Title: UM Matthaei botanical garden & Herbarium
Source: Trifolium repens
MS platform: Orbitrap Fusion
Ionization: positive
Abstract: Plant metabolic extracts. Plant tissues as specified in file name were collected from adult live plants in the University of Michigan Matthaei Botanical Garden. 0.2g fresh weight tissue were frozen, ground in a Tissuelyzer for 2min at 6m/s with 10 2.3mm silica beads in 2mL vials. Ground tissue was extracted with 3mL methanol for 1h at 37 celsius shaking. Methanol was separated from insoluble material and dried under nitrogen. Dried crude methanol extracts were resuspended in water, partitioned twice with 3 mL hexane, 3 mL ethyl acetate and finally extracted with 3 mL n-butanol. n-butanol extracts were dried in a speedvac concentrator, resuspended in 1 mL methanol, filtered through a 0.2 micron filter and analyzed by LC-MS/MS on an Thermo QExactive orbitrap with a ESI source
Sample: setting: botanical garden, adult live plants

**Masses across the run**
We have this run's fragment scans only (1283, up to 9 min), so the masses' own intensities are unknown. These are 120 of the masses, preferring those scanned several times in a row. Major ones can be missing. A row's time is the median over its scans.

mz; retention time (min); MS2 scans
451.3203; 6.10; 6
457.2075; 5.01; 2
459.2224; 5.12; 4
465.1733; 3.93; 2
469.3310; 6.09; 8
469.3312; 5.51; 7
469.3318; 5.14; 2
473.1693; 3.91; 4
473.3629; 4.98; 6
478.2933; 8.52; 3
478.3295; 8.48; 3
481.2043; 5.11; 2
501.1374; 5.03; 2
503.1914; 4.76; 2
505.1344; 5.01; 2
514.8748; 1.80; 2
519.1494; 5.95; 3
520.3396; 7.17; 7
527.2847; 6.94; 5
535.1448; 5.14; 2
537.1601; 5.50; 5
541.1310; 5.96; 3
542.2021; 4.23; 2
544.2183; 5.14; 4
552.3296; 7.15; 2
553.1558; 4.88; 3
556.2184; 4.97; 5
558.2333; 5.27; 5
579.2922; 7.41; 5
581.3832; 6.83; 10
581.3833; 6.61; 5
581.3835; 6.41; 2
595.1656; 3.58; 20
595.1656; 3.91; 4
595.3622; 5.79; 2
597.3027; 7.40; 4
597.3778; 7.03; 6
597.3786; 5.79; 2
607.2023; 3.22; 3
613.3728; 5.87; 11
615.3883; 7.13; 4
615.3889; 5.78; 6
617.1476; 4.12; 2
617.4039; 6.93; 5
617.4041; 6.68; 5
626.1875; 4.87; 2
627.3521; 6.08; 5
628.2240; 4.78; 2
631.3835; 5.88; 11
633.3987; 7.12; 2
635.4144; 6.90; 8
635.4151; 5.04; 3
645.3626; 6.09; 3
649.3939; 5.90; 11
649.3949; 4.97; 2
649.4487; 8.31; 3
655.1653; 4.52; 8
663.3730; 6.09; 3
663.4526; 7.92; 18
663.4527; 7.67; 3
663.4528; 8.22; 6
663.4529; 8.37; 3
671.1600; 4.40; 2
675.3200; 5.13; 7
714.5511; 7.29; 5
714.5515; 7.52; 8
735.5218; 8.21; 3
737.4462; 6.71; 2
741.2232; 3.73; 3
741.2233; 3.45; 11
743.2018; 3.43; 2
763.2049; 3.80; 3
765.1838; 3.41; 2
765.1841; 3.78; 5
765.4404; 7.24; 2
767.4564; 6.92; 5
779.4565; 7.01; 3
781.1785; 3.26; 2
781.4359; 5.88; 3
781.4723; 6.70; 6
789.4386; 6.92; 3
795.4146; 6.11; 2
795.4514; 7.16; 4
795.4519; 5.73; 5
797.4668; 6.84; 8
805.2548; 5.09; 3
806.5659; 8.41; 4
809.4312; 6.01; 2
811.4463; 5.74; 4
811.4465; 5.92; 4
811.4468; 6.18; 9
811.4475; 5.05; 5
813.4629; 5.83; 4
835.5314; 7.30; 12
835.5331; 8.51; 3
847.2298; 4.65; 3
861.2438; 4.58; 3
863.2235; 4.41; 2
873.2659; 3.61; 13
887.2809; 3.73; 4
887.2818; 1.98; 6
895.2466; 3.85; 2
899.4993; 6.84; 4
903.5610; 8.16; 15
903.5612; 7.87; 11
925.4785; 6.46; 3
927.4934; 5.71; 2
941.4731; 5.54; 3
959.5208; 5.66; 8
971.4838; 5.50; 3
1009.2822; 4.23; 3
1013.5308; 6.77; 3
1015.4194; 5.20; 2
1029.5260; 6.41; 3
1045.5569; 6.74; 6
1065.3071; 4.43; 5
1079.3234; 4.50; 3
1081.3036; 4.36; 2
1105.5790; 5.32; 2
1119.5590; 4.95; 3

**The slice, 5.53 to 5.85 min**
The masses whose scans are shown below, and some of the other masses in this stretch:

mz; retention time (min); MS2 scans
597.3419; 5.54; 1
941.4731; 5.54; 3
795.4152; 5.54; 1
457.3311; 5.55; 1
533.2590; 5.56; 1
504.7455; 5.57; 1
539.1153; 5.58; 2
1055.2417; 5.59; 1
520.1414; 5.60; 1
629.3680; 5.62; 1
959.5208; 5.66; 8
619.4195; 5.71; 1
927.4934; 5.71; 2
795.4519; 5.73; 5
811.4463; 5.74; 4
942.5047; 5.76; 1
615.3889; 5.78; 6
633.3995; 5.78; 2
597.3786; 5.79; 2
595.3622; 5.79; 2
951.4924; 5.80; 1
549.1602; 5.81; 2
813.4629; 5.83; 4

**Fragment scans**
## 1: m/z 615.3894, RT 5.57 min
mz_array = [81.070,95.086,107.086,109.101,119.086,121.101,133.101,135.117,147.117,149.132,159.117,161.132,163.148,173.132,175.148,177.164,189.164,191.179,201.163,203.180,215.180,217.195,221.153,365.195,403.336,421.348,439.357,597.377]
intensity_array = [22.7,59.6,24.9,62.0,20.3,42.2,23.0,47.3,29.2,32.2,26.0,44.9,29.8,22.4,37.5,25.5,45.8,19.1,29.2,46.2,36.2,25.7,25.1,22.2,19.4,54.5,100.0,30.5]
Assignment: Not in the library, but it fragments like a known compound (CC(=O)OCC1(C)C(OC(C)=O)CCC2(C)CC3CCC4C(=CC(=O)C5C(C)(C)C(OC(C)=O)CCC45C)CC3(C)CC21) offset by +15.9949 = +O. Formula C36H54O8, [M+H]+. Probably an extra oxygen (hydroxylated or oxidized form); the site is not known. The link is tentative.
Peak assignments:
- 81.070 C6H9+
- 95.086 C7H11+
- 107.086 C8H11+
- 109.101 C8H13+
- 119.086 C9H11+
- 121.101 C9H13+
- 133.101 C10H13+
- 135.117 C10H15+
- 147.117 C11H15+
- 149.132 C11H17+
- 159.117 C12H15+
- 161.132 C12H17+
- 163.148 C12H19+
- 173.132 C13H17+
- 175.148 C13H19+
- 177.164 C13H21+
- 189.164 C14H21+
- 191.179 C14H23+
- 201.163 C15H21+
- 203.180 C15H23+
- 215.180 C16H23+
- 217.195 C16H25+
- 421.348 C30H45O+
- 439.357 C30H47O2+
- 597.377 C36H53O7+ (H2O lost)

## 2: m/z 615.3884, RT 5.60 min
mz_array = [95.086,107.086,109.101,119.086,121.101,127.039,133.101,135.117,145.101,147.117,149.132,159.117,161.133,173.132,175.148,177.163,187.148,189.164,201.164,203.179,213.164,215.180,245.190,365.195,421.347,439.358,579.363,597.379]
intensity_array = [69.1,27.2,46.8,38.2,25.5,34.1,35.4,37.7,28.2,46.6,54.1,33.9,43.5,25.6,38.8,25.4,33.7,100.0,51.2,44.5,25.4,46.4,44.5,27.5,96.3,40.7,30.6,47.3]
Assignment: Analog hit: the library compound | CC(=O)OCC1(C)C(OC(C)=O)CCC2(C)CC3CCC4=C(CC(=O)C5C4(C)CCC(OC(C)=O)C5(C)C)CC3(C)CC21 | [M+H]+ | delta +15.9949 | +O. So [M+H]+ of C36H54O8. Probably an extra oxygen (hydroxylated or oxidized form); the site is not known. Treat the relationship as a lead only.
Peak assignments:
- 95.086 C7H11+
- 107.086 C8H11+
- 109.101 C8H13+
- 119.086 C9H11+
- 121.101 C9H13+
- 133.101 C10H13+
- 135.117 C10H15+
- 145.101 C11H13+
- 147.117 C11H15+
- 149.132 C11H17+
- 159.117 C12H15+
- 161.133 C12H17+
- 173.132 C13H17+
- 175.148 C13H19+
- 177.163 C13H21+
- 187.148 C14H19+
- 189.164 C14H21+
- 201.164 C15H21+
- 203.179 C15H23+
- 213.164 C16H21+
- 215.180 C16H23+
- 245.190 C17H25O+
- 421.347 C30H45O+
- 439.358 C30H47O2+
- 597.379 C36H53O7+ (H2O lost)

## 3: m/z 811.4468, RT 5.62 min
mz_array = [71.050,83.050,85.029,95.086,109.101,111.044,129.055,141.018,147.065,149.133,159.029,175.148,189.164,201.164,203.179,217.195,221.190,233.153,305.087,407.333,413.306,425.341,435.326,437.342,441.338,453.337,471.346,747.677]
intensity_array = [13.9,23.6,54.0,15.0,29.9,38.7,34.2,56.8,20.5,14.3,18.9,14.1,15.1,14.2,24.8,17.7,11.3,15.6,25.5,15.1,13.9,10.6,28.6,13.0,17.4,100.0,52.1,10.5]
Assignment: Ion C42H67O15+, likely [M+H]+ of C42H66O15; structure open. Estimated probability 0.99.
Peak assignments:
- 71.050 C4H7O+
- 83.050 C5H7O+
- 85.029 C4H5O2+
- 95.086 C7H11+
- 109.101 C8H13+
- 111.044 C6H7O2+
- 129.055 C6H9O3+
- 141.018 C6H5O4+
- 147.065 C6H11O4+
- 149.133 C11H17+
- 159.029 C6H7O5+
- 175.148 C13H19+
- 189.164 C14H21+
- 201.164 C15H21+
- 203.179 C15H23+
- 217.195 C16H25+
- 221.190 C15H25O+
- 233.153 C15H21O2+
- 305.087 C12H17O9+
- 407.333 C29H43O+
- 413.306 C27H41O3+
- 425.341 C29H45O2+
- 435.326 C30H43O2+
- 437.342 C30H45O2+
- 441.338 C29H45O3+
- 453.337 C30H45O3+
- 471.346 C30H47O4+

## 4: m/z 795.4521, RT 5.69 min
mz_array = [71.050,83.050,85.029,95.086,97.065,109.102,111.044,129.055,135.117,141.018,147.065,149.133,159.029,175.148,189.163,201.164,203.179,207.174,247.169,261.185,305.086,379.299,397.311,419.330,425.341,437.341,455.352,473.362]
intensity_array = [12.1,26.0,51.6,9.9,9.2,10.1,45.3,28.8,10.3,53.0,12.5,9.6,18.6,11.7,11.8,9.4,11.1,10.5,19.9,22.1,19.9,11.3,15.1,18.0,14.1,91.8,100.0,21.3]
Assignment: Ion C42H67O14+, likely [M+H]+ of C42H66O14; structure open. Estimated probability 0.95. Likely class: Prenol lipids.
Peak assignments:
- 71.050 C4H7O+
- 83.050 C5H7O+
- 85.029 C4H5O2+
- 95.086 C7H11+
- 97.065 C6H9O+
- 109.102 C8H13+
- 111.044 C6H7O2+
- 129.055 C6H9O3+
- 135.117 C10H15+
- 141.018 C6H5O4+
- 147.065 C6H11O4+
- 149.133 C11H17+
- 159.029 C6H7O5+
- 175.148 C13H19+
- 189.163 C14H21+
- 201.164 C15H21+
- 203.179 C15H23+
- 207.174 C14H23O+
- 247.169 C16H23O2+
- 261.185 C17H25O2+
- 305.086 C12H17O9+
- 379.299 C27H39O+
- 397.311 C27H41O2+
- 419.330 C30H43O+
- 425.341 C29H45O2+
- 437.341 C30H45O2+
- 455.352 C30H47O3+
- 473.362 C30H49O4+

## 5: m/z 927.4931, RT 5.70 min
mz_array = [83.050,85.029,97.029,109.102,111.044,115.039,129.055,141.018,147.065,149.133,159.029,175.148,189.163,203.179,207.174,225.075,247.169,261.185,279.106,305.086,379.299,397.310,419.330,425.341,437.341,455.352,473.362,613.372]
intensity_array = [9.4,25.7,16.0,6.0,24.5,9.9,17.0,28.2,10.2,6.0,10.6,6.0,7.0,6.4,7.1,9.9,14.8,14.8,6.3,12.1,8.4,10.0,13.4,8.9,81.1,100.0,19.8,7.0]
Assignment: Ion C47H75O18+, likely [M+H]+ of C47H74O18; structure open. Estimated probability 0.95.
Peak assignments:
- 83.050 C5H7O+
- 85.029 C4H5O2+
- 97.029 C5H5O2+
- 109.102 C8H13+
- 111.044 C6H7O2+
- 115.039 C5H7O3+
- 129.055 C6H9O3+
- 141.018 C6H5O4+
- 147.065 C6H11O4+
- 149.133 C11H17+
- 159.029 C6H7O5+
- 175.148 C13H19+
- 189.163 C14H21+
- 203.179 C15H23+
- 207.174 C14H23O+
- 225.075 C11H13O5+
- 247.169 C16H23O2+
- 261.185 C17H25O2+
- 279.106 C11H19O8+
- 305.086 C12H17O9+
- 379.299 C27H39O+
- 397.310 C27H41O2+
- 419.330 C30H43O+
- 425.341 C29H45O2+
- 437.341 C30H45O2+
- 455.352 C30H47O3+
- 473.362 C30H49O4+
- 613.372 C36H53O8+

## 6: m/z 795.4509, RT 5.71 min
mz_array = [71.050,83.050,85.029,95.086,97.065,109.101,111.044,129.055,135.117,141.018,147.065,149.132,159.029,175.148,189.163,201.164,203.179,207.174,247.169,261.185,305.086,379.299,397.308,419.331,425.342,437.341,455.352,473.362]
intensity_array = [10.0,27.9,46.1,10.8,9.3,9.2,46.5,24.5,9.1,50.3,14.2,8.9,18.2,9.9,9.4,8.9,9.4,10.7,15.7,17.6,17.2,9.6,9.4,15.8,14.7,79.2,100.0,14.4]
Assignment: Ion C42H67O14+, likely [M+H]+ of C42H66O14; structure open. Estimated probability 0.95. Likely class: Prenol lipids.
Peak assignments:
- 71.050 C4H7O+
- 83.050 C5H7O+
- 85.029 C4H5O2+
- 95.086 C7H11+
- 97.065 C6H9O+
- 109.101 C8H13+
- 111.044 C6H7O2+
- 129.055 C6H9O3+
- 135.117 C10H15+
- 141.018 C6H5O4+
- 147.065 C6H11O4+
- 149.132 C11H17+
- 159.029 C6H7O5+
- 175.148 C13H19+
- 189.163 C14H21+
- 201.164 C15H21+
- 203.179 C15H23+
- 207.174 C14H23O+
- 247.169 C16H23O2+
- 261.185 C17H25O2+
- 305.086 C12H17O9+
- 379.299 C27H39O+
- 419.331 C30H43O+
- 425.342 C29H45O2+
- 437.341 C30H45O2+
- 455.352 C30H47O3+
- 473.362 C30H49O4+

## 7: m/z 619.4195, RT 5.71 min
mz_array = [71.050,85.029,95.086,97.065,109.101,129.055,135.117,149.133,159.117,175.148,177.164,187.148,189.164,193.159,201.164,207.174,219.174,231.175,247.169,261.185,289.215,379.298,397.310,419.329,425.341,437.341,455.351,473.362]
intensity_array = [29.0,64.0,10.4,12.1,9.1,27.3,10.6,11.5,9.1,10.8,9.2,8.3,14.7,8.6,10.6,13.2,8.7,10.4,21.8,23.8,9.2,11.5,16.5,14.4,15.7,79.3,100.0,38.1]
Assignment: Ion C36H59O8+, likely [M+H]+ of C36H58O8; structure open. Estimated probability 0.84.
Peak assignments:
- 71.050 C4H7O+
- 85.029 C4H5O2+
- 95.086 C7H11+
- 97.065 C6H9O+
- 109.101 C8H13+
- 129.055 C6H9O3+
- 135.117 C10H15+
- 149.133 C11H17+
- 159.117 C12H15+
- 175.148 C13H19+
- 177.164 C13H21+
- 187.148 C14H19+
- 189.164 C14H21+
- 193.159 C13H21O+
- 201.164 C15H21+
- 207.174 C14H23O+
- 219.174 C15H23O+
- 231.175 C16H23O+
- 247.169 C16H23O2+
- 261.185 C17H25O2+
- 379.298 C27H39O+
- 397.310 C27H41O2+
- 425.341 C29H45O2+
- 437.341 C30H45O2+
- 455.351 C30H47O3+
- 473.362 C30H49O4+
Ranked candidates for C36H58O8 [M+H]+:
- 7% Prosaikogenin G, CC1OC(OC2CCC3(C)C(CCC4(C)C3C=CC35OCC6(CCC(C)(C)CC63)C(O)CC45C)C2(C)CO)C(O)C(O)C1O
- 4% CC1OC(OC2CC(C)(C)CC3C4=CCC5C6(C)CCC(O)C(C)(CO)C6CCC5(C)C4(C)C(=O)CC23C)C(O)C(O)C1O
- 3% CC1OC(OC2CCC3(C)C(CCC4(C)C3CC=C3C5CC(C)(C)CCC5(C(=O)O)CCC34C)C2(C)CO)C(O)C(O)C1O
- 3% CC1OC(OC2CC3(C)C(=C4CC(C)(C)CCC42CO)C=CC2C4(C)CCC(O)C(C)(CO)C4CCC23C)C(O)C(O)C1O
- 83% something else

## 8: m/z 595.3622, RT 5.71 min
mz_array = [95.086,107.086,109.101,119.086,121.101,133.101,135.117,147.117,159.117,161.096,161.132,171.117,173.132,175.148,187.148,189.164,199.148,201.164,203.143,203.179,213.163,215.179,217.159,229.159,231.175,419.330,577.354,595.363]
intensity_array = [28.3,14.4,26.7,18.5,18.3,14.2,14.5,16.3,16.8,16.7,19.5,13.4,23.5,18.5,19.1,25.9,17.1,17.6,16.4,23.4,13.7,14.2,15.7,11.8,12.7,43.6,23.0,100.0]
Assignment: Level 3: related to the [M+H]+ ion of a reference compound, CC(=O)OCC1(C)C(OC(C)=O)CCC2(C)CC3CCC4C(=CC(=O)C5C(C)(C)C(OC(C)=O)CCC45C)CC3(C)CC21, with -H4 (-4.0313 Da). Formula C36H50O7, [M+H]+. The formula is firmer than the structure.
Peak assignments:
- 95.086 C7H11+
- 107.086 C8H11+
- 109.101 C8H13+
- 119.086 C9H11+
- 121.101 C9H13+
- 133.101 C10H13+
- 135.117 C10H15+
- 147.117 C11H15+
- 159.117 C12H15+
- 161.132 C12H17+
- 171.117 C13H15+
- 173.132 C13H17+
- 175.148 C13H19+
- 187.148 C14H19+
- 189.164 C14H21+
- 199.148 C15H19+
- 201.164 C15H21+
- 203.179 C15H23+
- 213.163 C16H21+
- 215.179 C16H23+
- 419.330 C30H43O+
- 577.354 C36H49O6+ (H2O lost)
- 595.363 precursor

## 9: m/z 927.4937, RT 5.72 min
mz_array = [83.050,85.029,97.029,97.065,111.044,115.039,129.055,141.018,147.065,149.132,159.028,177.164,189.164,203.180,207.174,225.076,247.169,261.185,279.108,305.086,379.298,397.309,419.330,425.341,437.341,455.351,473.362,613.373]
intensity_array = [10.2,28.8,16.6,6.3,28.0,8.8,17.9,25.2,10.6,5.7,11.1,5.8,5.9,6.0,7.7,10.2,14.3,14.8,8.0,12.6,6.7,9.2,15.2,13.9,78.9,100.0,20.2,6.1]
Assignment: Ion C47H75O18+, likely [M+H]+ of C47H74O18; structure open. Estimated probability 0.95.
Peak assignments:
- 83.050 C5H7O+
- 85.029 C4H5O2+
- 97.029 C5H5O2+
- 97.065 C6H9O+
- 111.044 C6H7O2+
- 115.039 C5H7O3+
- 129.055 C6H9O3+
- 141.018 C6H5O4+
- 147.065 C6H11O4+
- 149.132 C11H17+
- 159.028 C6H7O5+
- 177.164 C13H21+
- 189.164 C14H21+
- 203.180 C15H23+
- 207.174 C14H23O+
- 225.076 C11H13O5+
- 247.169 C16H23O2+
- 261.185 C17H25O2+
- 279.108 C11H19O8+
- 305.086 C12H17O9+
- 379.298 C27H39O+
- 397.309 C27H41O2+
- 419.330 C30H43O+
- 425.341 C29H45O2+
- 437.341 C30H45O2+
- 455.351 C30H47O3+
- 473.362 C30H49O4+
- 613.373 C36H53O8+

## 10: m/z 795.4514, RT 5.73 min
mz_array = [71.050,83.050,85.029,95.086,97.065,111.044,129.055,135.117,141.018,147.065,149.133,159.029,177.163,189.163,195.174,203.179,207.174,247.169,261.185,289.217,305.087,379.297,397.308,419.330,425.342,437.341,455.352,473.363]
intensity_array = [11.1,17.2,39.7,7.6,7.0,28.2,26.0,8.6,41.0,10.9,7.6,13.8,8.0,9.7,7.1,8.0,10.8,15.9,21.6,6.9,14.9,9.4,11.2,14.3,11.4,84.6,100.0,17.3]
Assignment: Ion C42H67O14+, likely [M+H]+ of C42H66O14; structure open. Estimated probability 0.94. Likely class: Prenol lipids.
Peak assignments:
- 71.050 C4H7O+
- 83.050 C5H7O+
- 85.029 C4H5O2+
- 95.086 C7H11+
- 97.065 C6H9O+
- 111.044 C6H7O2+
- 129.055 C6H9O3+
- 135.117 C10H15+
- 141.018 C6H5O4+
- 147.065 C6H11O4+
- 149.133 C11H17+
- 159.029 C6H7O5+
- 177.163 C13H21+
- 189.163 C14H21+
- 195.174 C13H23O+
- 203.179 C15H23+
- 207.174 C14H23O+
- 247.169 C16H23O2+
- 261.185 C17H25O2+
- 289.217 C19H29O2+
- 305.087 C12H17O9+
- 419.330 C30H43O+
- 425.342 C29H45O2+
- 437.341 C30H45O2+
- 455.352 C30H47O3+
- 473.363 C30H49O4+

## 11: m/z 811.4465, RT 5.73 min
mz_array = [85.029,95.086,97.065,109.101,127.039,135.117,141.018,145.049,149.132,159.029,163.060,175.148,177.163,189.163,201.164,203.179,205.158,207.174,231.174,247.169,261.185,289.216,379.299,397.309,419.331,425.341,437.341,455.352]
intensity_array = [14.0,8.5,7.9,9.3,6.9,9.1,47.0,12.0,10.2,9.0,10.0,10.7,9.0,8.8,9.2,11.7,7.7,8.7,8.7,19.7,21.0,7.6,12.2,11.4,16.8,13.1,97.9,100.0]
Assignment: Ion C42H67O15+, likely [M+H]+ of C42H66O15; structure open. Estimated probability 0.81.
Peak assignments:
- 85.029 C4H5O2+
- 95.086 C7H11+
- 97.065 C6H9O+
- 109.101 C8H13+
- 127.039 C6H7O3+
- 135.117 C10H15+
- 141.018 C6H5O4+
- 145.049 C6H9O4+
- 149.132 C11H17+
- 159.029 C6H7O5+
- 163.060 C6H11O5+
- 175.148 C13H19+
- 177.163 C13H21+
- 189.163 C14H21+
- 201.164 C15H21+
- 203.179 C15H23+
- 205.158 C14H21O+
- 207.174 C14H23O+
- 231.174 C16H23O+
- 247.169 C16H23O2+
- 261.185 C17H25O2+
- 289.216 C19H29O2+
- 379.299 C27H39O+
- 397.309 C27H41O2+
- 419.331 C30H43O+
- 425.341 C29H45O2+
- 437.341 C30H45O2+
- 455.352 C30H47O3+
Ranked candidates for C42H66O15 [M+H]+:
- 12% Azukisaponin III, CC1(C(=O)O)CCC2(C)CCC3(C)C(=CCC4C5(C)CCC(OC6OC(C(=O)O)C(O)C(O)C6OC6OC(CO)C(O)C(O)C6O)C(C)(CO)C5CCC43C)C2C1
- 88% something else

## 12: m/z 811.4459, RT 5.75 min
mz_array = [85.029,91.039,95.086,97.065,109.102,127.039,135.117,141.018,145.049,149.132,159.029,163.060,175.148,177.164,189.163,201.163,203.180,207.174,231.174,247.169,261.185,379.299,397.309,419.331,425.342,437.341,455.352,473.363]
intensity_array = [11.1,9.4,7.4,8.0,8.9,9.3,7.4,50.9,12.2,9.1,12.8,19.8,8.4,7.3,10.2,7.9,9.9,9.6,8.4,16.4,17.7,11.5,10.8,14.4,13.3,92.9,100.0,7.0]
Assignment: Ion C42H67O15+, likely [M+H]+ of C42H66O15; structure open. Estimated probability 0.81.
Peak assignments:
- 85.029 C4H5O2+
- 91.039 C3H7O3+
- 95.086 C7H11+
- 97.065 C6H9O+
- 109.102 C8H13+
- 127.039 C6H7O3+
- 135.117 C10H15+
- 141.018 C6H5O4+
- 145.049 C6H9O4+
- 149.132 C11H17+
- 159.029 C6H7O5+
- 163.060 C6H11O5+
- 175.148 C13H19+
- 177.164 C13H21+
- 189.163 C14H21+
- 201.163 C15H21+
- 203.180 C15H23+
- 207.174 C14H23O+
- 231.174 C16H23O+
- 247.169 C16H23O2+
- 261.185 C17H25O2+
- 379.299 C27H39O+
- 397.309 C27H41O2+
- 419.331 C30H43O+
- 425.342 C29H45O2+
- 437.341 C30H45O2+
- 455.352 C30H47O3+
- 473.363 C30H49O4+
Ranked candidates for C42H66O15 [M+H]+:
- 12% Azukisaponin III, CC1(C(=O)O)CCC2(C)CCC3(C)C(=CCC4C5(C)CCC(OC6OC(C(=O)O)C(O)C(O)C6OC6OC(CO)C(O)C(O)C6O)C(C)(CO)C5CCC43C)C2C1
- 88% something else

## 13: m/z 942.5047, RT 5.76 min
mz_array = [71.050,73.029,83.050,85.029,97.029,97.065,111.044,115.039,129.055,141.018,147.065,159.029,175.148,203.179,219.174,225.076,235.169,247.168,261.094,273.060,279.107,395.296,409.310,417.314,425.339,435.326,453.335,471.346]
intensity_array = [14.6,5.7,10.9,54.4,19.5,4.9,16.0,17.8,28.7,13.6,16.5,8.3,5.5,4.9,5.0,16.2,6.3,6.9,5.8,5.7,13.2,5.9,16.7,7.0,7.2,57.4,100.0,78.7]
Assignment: Ion formula probably C47H76NO18+. This ion alone may not settle the call. Estimated probability 0.83.
Peak assignments:
- 71.050 C4H7O+
- 73.029 C3H5O2+
- 83.050 C5H7O+
- 85.029 C4H5O2+
- 97.029 C5H5O2+
- 97.065 C6H9O+
- 111.044 C6H7O2+
- 115.039 C5H7O3+
- 129.055 C6H9O3+
- 141.018 C6H5O4+
- 147.065 C6H11O4+
- 159.029 C6H7O5+
- 175.148 C13H19+
- 203.179 C15H23+
- 219.174 C15H23O+
- 225.076 C11H13O5+
- 235.169 C15H23O2+
- 247.168 C16H23O2+
- 273.060 C11H13O8+
- 279.107 C11H19O8+
- 395.296 C27H39O2+
- 409.310 C28H41O2+
- 417.314 C30H41O+
- 435.326 C30H43O2+
- 453.335 C30H45O3+
- 471.346 C30H47O4+

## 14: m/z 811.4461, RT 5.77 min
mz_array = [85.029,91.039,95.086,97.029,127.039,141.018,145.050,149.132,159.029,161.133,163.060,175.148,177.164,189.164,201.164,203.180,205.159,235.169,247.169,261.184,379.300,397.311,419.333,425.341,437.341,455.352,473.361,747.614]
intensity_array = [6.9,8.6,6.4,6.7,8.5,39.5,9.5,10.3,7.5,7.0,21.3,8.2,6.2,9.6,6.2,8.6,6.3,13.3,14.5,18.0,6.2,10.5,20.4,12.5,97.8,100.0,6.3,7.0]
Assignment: Ion C42H67O15+, likely [M+H]+ of C42H66O15; structure open. Estimated probability 0.81.
Peak assignments:
- 85.029 C4H5O2+
- 91.039 C3H7O3+
- 95.086 C7H11+
- 97.029 C5H5O2+
- 127.039 C6H7O3+
- 141.018 C6H5O4+
- 145.050 C6H9O4+
- 149.132 C11H17+
- 159.029 C6H7O5+
- 161.133 C12H17+
- 163.060 C6H11O5+
- 175.148 C13H19+
- 177.164 C13H21+
- 189.164 C14H21+
- 201.164 C15H21+
- 203.180 C15H23+
- 205.159 C14H21O+
- 235.169 C15H23O2+
- 247.169 C16H23O2+
- 261.184 C17H25O2+
- 379.300 C27H39O+
- 397.311 C27H41O2+
- 419.333 C30H43O+
- 425.341 C29H45O2+
- 437.341 C30H45O2+
- 455.352 C30H47O3+
- 473.361 C30H49O4+
Ranked candidates for C42H66O15 [M+H]+:
- 12% Azukisaponin III, CC1(C(=O)O)CCC2(C)CCC3(C)C(=CCC4C5(C)CCC(OC6OC(C(=O)O)C(O)C(O)C6OC6OC(CO)C(O)C(O)C6O)C(C)(CO)C5CCC43C)C2C1
- 88% something else

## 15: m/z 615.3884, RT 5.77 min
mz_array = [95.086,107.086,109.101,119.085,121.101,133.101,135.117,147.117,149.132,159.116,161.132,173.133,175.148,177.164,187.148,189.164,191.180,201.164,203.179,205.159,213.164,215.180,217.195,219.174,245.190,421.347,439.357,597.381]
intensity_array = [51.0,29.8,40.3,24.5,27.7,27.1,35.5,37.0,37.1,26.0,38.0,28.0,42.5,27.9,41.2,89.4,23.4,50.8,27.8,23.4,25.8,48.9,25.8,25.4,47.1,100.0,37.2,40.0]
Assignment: Level 3: related to the [M+H]+ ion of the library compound, CC(=O)OCC1(C)C(OC(C)=O)CCC2(C)CC3CCC4=C(CC(=O)C5C4(C)CCC(OC(C)=O)C5(C)C)CC3(C)CC21, with +O (+15.9949 Da). That gives C36H54O8 ([M+H]+). Reads as an extra oxygen (hydroxylated or oxidized form). The formula is firmer than the structure.
Peak assignments:
- 95.086 C7H11+
- 107.086 C8H11+
- 109.101 C8H13+
- 119.085 C9H11+
- 121.101 C9H13+
- 133.101 C10H13+
- 135.117 C10H15+
- 147.117 C11H15+
- 149.132 C11H17+
- 159.116 C12H15+
- 161.132 C12H17+
- 173.133 C13H17+
- 175.148 C13H19+
- 177.164 C13H21+
- 187.148 C14H19+
- 189.164 C14H21+
- 191.180 C14H23+
- 201.164 C15H21+
- 203.179 C15H23+
- 205.159 C14H21O+
- 213.164 C16H21+
- 215.180 C16H23+
- 217.195 C16H25+
- 219.174 C15H23O+
- 245.190 C17H25O+
- 421.347 C30H45O+
- 439.357 C30H47O2+
- 597.381 C36H53O7+ (H2O lost)

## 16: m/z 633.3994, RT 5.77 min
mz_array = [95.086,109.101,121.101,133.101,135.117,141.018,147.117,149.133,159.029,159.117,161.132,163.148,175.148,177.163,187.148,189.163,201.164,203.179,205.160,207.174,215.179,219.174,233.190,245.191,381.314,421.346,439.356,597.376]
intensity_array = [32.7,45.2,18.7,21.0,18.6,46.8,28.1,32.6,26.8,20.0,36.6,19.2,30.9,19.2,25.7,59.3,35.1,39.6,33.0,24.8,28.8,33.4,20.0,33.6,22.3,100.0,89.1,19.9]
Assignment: Composition C36H57O9+; not identified further. Estimated probability 0.94.
Peak assignments:
- 95.086 C7H11+
- 109.101 C8H13+
- 121.101 C9H13+
- 133.101 C10H13+
- 135.117 C10H15+
- 141.018 C6H5O4+
- 147.117 C11H15+
- 149.133 C11H17+
- 159.029 C6H7O5+
- 159.117 C12H15+
- 161.132 C12H17+
- 163.148 C12H19+
- 175.148 C13H19+
- 177.163 C13H21+
- 187.148 C14H19+
- 189.163 C14H21+
- 201.164 C15H21+
- 203.179 C15H23+
- 205.160 C14H21O+
- 207.174 C14H23O+
- 215.179 C16H23+
- 219.174 C15H23O+
- 233.190 C16H25O+
- 245.191 C17H25O+
- 381.314 C27H41O+
- 421.346 C30H45O+
- 439.356 C30H47O2+

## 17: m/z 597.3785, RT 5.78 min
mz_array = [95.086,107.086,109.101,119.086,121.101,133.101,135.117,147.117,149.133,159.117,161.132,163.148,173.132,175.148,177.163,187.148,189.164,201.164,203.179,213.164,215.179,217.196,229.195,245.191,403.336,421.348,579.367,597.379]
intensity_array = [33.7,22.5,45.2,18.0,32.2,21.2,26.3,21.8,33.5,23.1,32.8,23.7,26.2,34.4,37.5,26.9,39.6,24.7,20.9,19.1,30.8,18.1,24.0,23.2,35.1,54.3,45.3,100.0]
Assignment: This mass peaks at the same time as that of scan 1, and the two masses fit one molecule, C36H54O8, as [M+H]+ there and [M+H-H2O]+ here. The ion is then C36H53O7+.
Peak assignments:
- 95.086 C7H11+
- 107.086 C8H11+
- 109.101 C8H13+
- 119.086 C9H11+
- 121.101 C9H13+
- 133.101 C10H13+
- 135.117 C10H15+
- 147.117 C11H15+
- 149.133 C11H17+
- 159.117 C12H15+
- 161.132 C12H17+
- 163.148 C12H19+
- 173.132 C13H17+
- 175.148 C13H19+
- 177.163 C13H21+
- 187.148 C14H19+
- 189.164 C14H21+
- 201.164 C15H21+
- 203.179 C15H23+
- 213.164 C16H21+
- 215.179 C16H23+
- 217.196 C16H25+
- 229.195 C17H25+
- 245.191 C17H25O+
- 403.336 C30H43+
- 421.348 C30H45O+
- 579.367 C36H51O6+ (H2O lost)
- 597.379 precursor

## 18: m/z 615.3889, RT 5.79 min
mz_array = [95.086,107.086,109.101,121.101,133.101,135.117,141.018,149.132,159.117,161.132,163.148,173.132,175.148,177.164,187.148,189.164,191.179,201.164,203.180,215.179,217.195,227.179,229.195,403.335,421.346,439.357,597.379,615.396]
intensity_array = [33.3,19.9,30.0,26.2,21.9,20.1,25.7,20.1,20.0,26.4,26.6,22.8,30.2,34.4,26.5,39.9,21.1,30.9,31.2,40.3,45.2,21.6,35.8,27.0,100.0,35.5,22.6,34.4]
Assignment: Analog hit: a known compound | CC(=O)OCC1(C)C(OC(C)=O)CCC2(C)CC3CCC4=C(CC(=O)C5C4(C)CCC(OC(C)=O)C5(C)C)CC3(C)CC21 | [M+H]+ | delta +15.9949 | +O. So [M+H]+ of C36H54O8. Likely change: an extra oxygen (hydroxylated or oxidized form). The link is tentative.
Peak assignments:
- 95.086 C7H11+
- 107.086 C8H11+
- 109.101 C8H13+
- 121.101 C9H13+
- 133.101 C10H13+
- 135.117 C10H15+
- 141.018 C6H5O4+
- 149.132 C11H17+
- 159.117 C12H15+
- 161.132 C12H17+
- 163.148 C12H19+
- 173.132 C13H17+
- 175.148 C13H19+
- 177.164 C13H21+
- 187.148 C14H19+
- 189.164 C14H21+
- 191.179 C14H23+
- 201.164 C15H21+
- 203.180 C15H23+
- 215.179 C16H23+
- 217.195 C16H25+
- 227.179 C17H23+
- 229.195 C17H25+
- 421.346 C30H45O+
- 439.357 C30H47O2+
- 597.379 C36H53O7+ (H2O lost)
- 615.396 precursor

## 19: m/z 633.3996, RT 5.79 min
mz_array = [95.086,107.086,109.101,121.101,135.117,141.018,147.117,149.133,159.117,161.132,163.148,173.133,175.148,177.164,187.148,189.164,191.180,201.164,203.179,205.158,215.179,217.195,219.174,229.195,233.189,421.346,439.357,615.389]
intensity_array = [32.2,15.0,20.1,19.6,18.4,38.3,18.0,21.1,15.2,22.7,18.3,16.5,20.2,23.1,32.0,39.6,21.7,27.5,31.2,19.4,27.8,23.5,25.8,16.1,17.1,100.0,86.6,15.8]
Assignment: Composition C36H57O9+; not identified further. Estimated probability 0.94.
Peak assignments:
- 95.086 C7H11+
- 107.086 C8H11+
- 109.101 C8H13+
- 121.101 C9H13+
- 135.117 C10H15+
- 141.018 C6H5O4+
- 147.117 C11H15+
- 149.133 C11H17+
- 159.117 C12H15+
- 161.132 C12H17+
- 163.148 C12H19+
- 173.133 C13H17+
- 175.148 C13H19+
- 177.164 C13H21+
- 187.148 C14H19+
- 189.164 C14H21+
- 191.180 C14H23+
- 201.164 C15H21+
- 203.179 C15H23+
- 215.179 C16H23+
- 217.195 C16H25+
- 219.174 C15H23O+
- 229.195 C17H25+
- 233.189 C16H25O+
- 421.346 C30H45O+
- 439.357 C30H47O2+
- 615.389 C36H55O8+ (H2O lost)

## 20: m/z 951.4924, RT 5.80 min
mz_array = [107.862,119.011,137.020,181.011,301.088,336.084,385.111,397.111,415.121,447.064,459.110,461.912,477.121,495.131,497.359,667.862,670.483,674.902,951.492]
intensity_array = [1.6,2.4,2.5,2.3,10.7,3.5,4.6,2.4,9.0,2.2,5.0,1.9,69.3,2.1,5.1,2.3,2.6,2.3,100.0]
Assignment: Ion C47H76NaO18+, likely [M+Na]+ of C47H76O18; structure open. Estimated probability 0.98.
Peak assignments:
- 385.111 C15H22NaO10+
- 415.121 C16H24NaO11+
- 497.359 C30H50NaO4+
- 951.492 precursor
Ranked candidates for C47H76O18 [M+Na]+:
- 20% CC1OC(OC2C(OC3C(OC4CCC5(C)C(CCC6(C)C5CC=C5C7CC(C)(CO)CC(O)C7(C)CCC56C)C4(C)CO)OC(C(=O)O)C(O)C3O)OCC(O)C2O)C(O)C(O)C1O
- 3% CC1OC(OC2C(OC3C(OC4CCC5(C)C(CCC6(C)C5CC=C5C7CC(C)(C)C(O)C(O)C7(C)CCC56C)C4(C)CO)OC(C(=O)O)C(O)C3O)OCC(O)C2O)C(O)C(O)C1O
- 77% something else

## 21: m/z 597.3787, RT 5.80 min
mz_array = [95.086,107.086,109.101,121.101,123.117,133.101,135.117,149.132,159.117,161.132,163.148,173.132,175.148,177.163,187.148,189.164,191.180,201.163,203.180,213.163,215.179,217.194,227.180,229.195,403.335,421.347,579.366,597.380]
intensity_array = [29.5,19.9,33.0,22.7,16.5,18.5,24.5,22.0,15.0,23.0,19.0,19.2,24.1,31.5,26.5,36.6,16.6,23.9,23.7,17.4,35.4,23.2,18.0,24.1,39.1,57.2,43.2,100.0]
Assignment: This mass peaks at the same time as that of scan 1, and together they fit one molecule, C36H54O8, as [M+H]+ there and [M+H-H2O]+ here. So this ion is probably C36H53O7+.
Peak assignments:
- 95.086 C7H11+
- 107.086 C8H11+
- 109.101 C8H13+
- 121.101 C9H13+
- 123.117 C9H15+
- 133.101 C10H13+
- 135.117 C10H15+
- 149.132 C11H17+
- 159.117 C12H15+
- 161.132 C12H17+
- 163.148 C12H19+
- 173.132 C13H17+
- 175.148 C13H19+
- 177.163 C13H21+
- 187.148 C14H19+
- 189.164 C14H21+
- 191.180 C14H23+
- 201.163 C15H21+
- 203.180 C15H23+
- 213.163 C16H21+
- 215.179 C16H23+
- 217.194 C16H25+
- 227.180 C17H23+
- 229.195 C17H25+
- 403.335 C30H43+
- 421.347 C30H45O+
- 579.366 C36H51O6+ (H2O lost)
- 597.380 precursor

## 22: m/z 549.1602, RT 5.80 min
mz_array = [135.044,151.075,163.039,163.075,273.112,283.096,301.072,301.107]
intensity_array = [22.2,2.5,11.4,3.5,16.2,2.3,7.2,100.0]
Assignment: Ion C26H29O13+, likely [M+H]+ of C26H28O13; structure open. Estimated probability 0.95. Likely class: Isoflavonoids.
Peak assignments:
- 135.044 C8H7O2+
- 163.039 C9H7O3+
- 273.112 C16H17O4+
- 301.072 C16H13O6+
- 301.107 C17H17O5+

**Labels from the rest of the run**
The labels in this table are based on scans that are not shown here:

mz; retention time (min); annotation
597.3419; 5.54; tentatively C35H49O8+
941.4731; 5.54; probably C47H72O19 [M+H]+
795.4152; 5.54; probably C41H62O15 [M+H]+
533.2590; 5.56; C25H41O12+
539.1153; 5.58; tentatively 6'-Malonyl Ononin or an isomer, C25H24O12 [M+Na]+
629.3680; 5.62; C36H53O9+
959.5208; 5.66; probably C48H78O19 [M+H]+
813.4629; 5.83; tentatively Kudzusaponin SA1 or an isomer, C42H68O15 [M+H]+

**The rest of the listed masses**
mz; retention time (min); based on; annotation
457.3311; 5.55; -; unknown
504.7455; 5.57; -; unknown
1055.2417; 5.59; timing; probably [2M+Na]+ of the molecule that gives 539.1153 (tentatively 6'-Malonyl Ononin or an isomer)
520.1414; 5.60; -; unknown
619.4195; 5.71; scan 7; probably C36H58O8 [M+H]+
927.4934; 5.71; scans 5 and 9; probably C47H74O18 [M+H]+
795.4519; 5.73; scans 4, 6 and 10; probably C42H66O14 [M+H]+
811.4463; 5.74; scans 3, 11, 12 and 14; probably C42H66O15 [M+H]+
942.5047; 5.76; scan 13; tentatively C47H76NO18+
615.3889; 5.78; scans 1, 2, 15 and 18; probably C36H54O8 [M+H]+
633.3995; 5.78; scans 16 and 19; C36H57O9+
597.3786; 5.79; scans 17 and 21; probably C36H52O7 [M+H]+
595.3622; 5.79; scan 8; probably C36H50O7 [M+H]+
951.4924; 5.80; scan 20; probably C47H76O18 [M+Na]+
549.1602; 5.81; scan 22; probably C26H28O13 [M+H]+

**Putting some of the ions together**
- At 5.58 min, 2 masses probably come from one molecule, tentatively 6'-Malonyl Ononin or an isomer (C25H24O12): 539.1153 [M+Na]+ and 1055.2417 [2M+Na]+.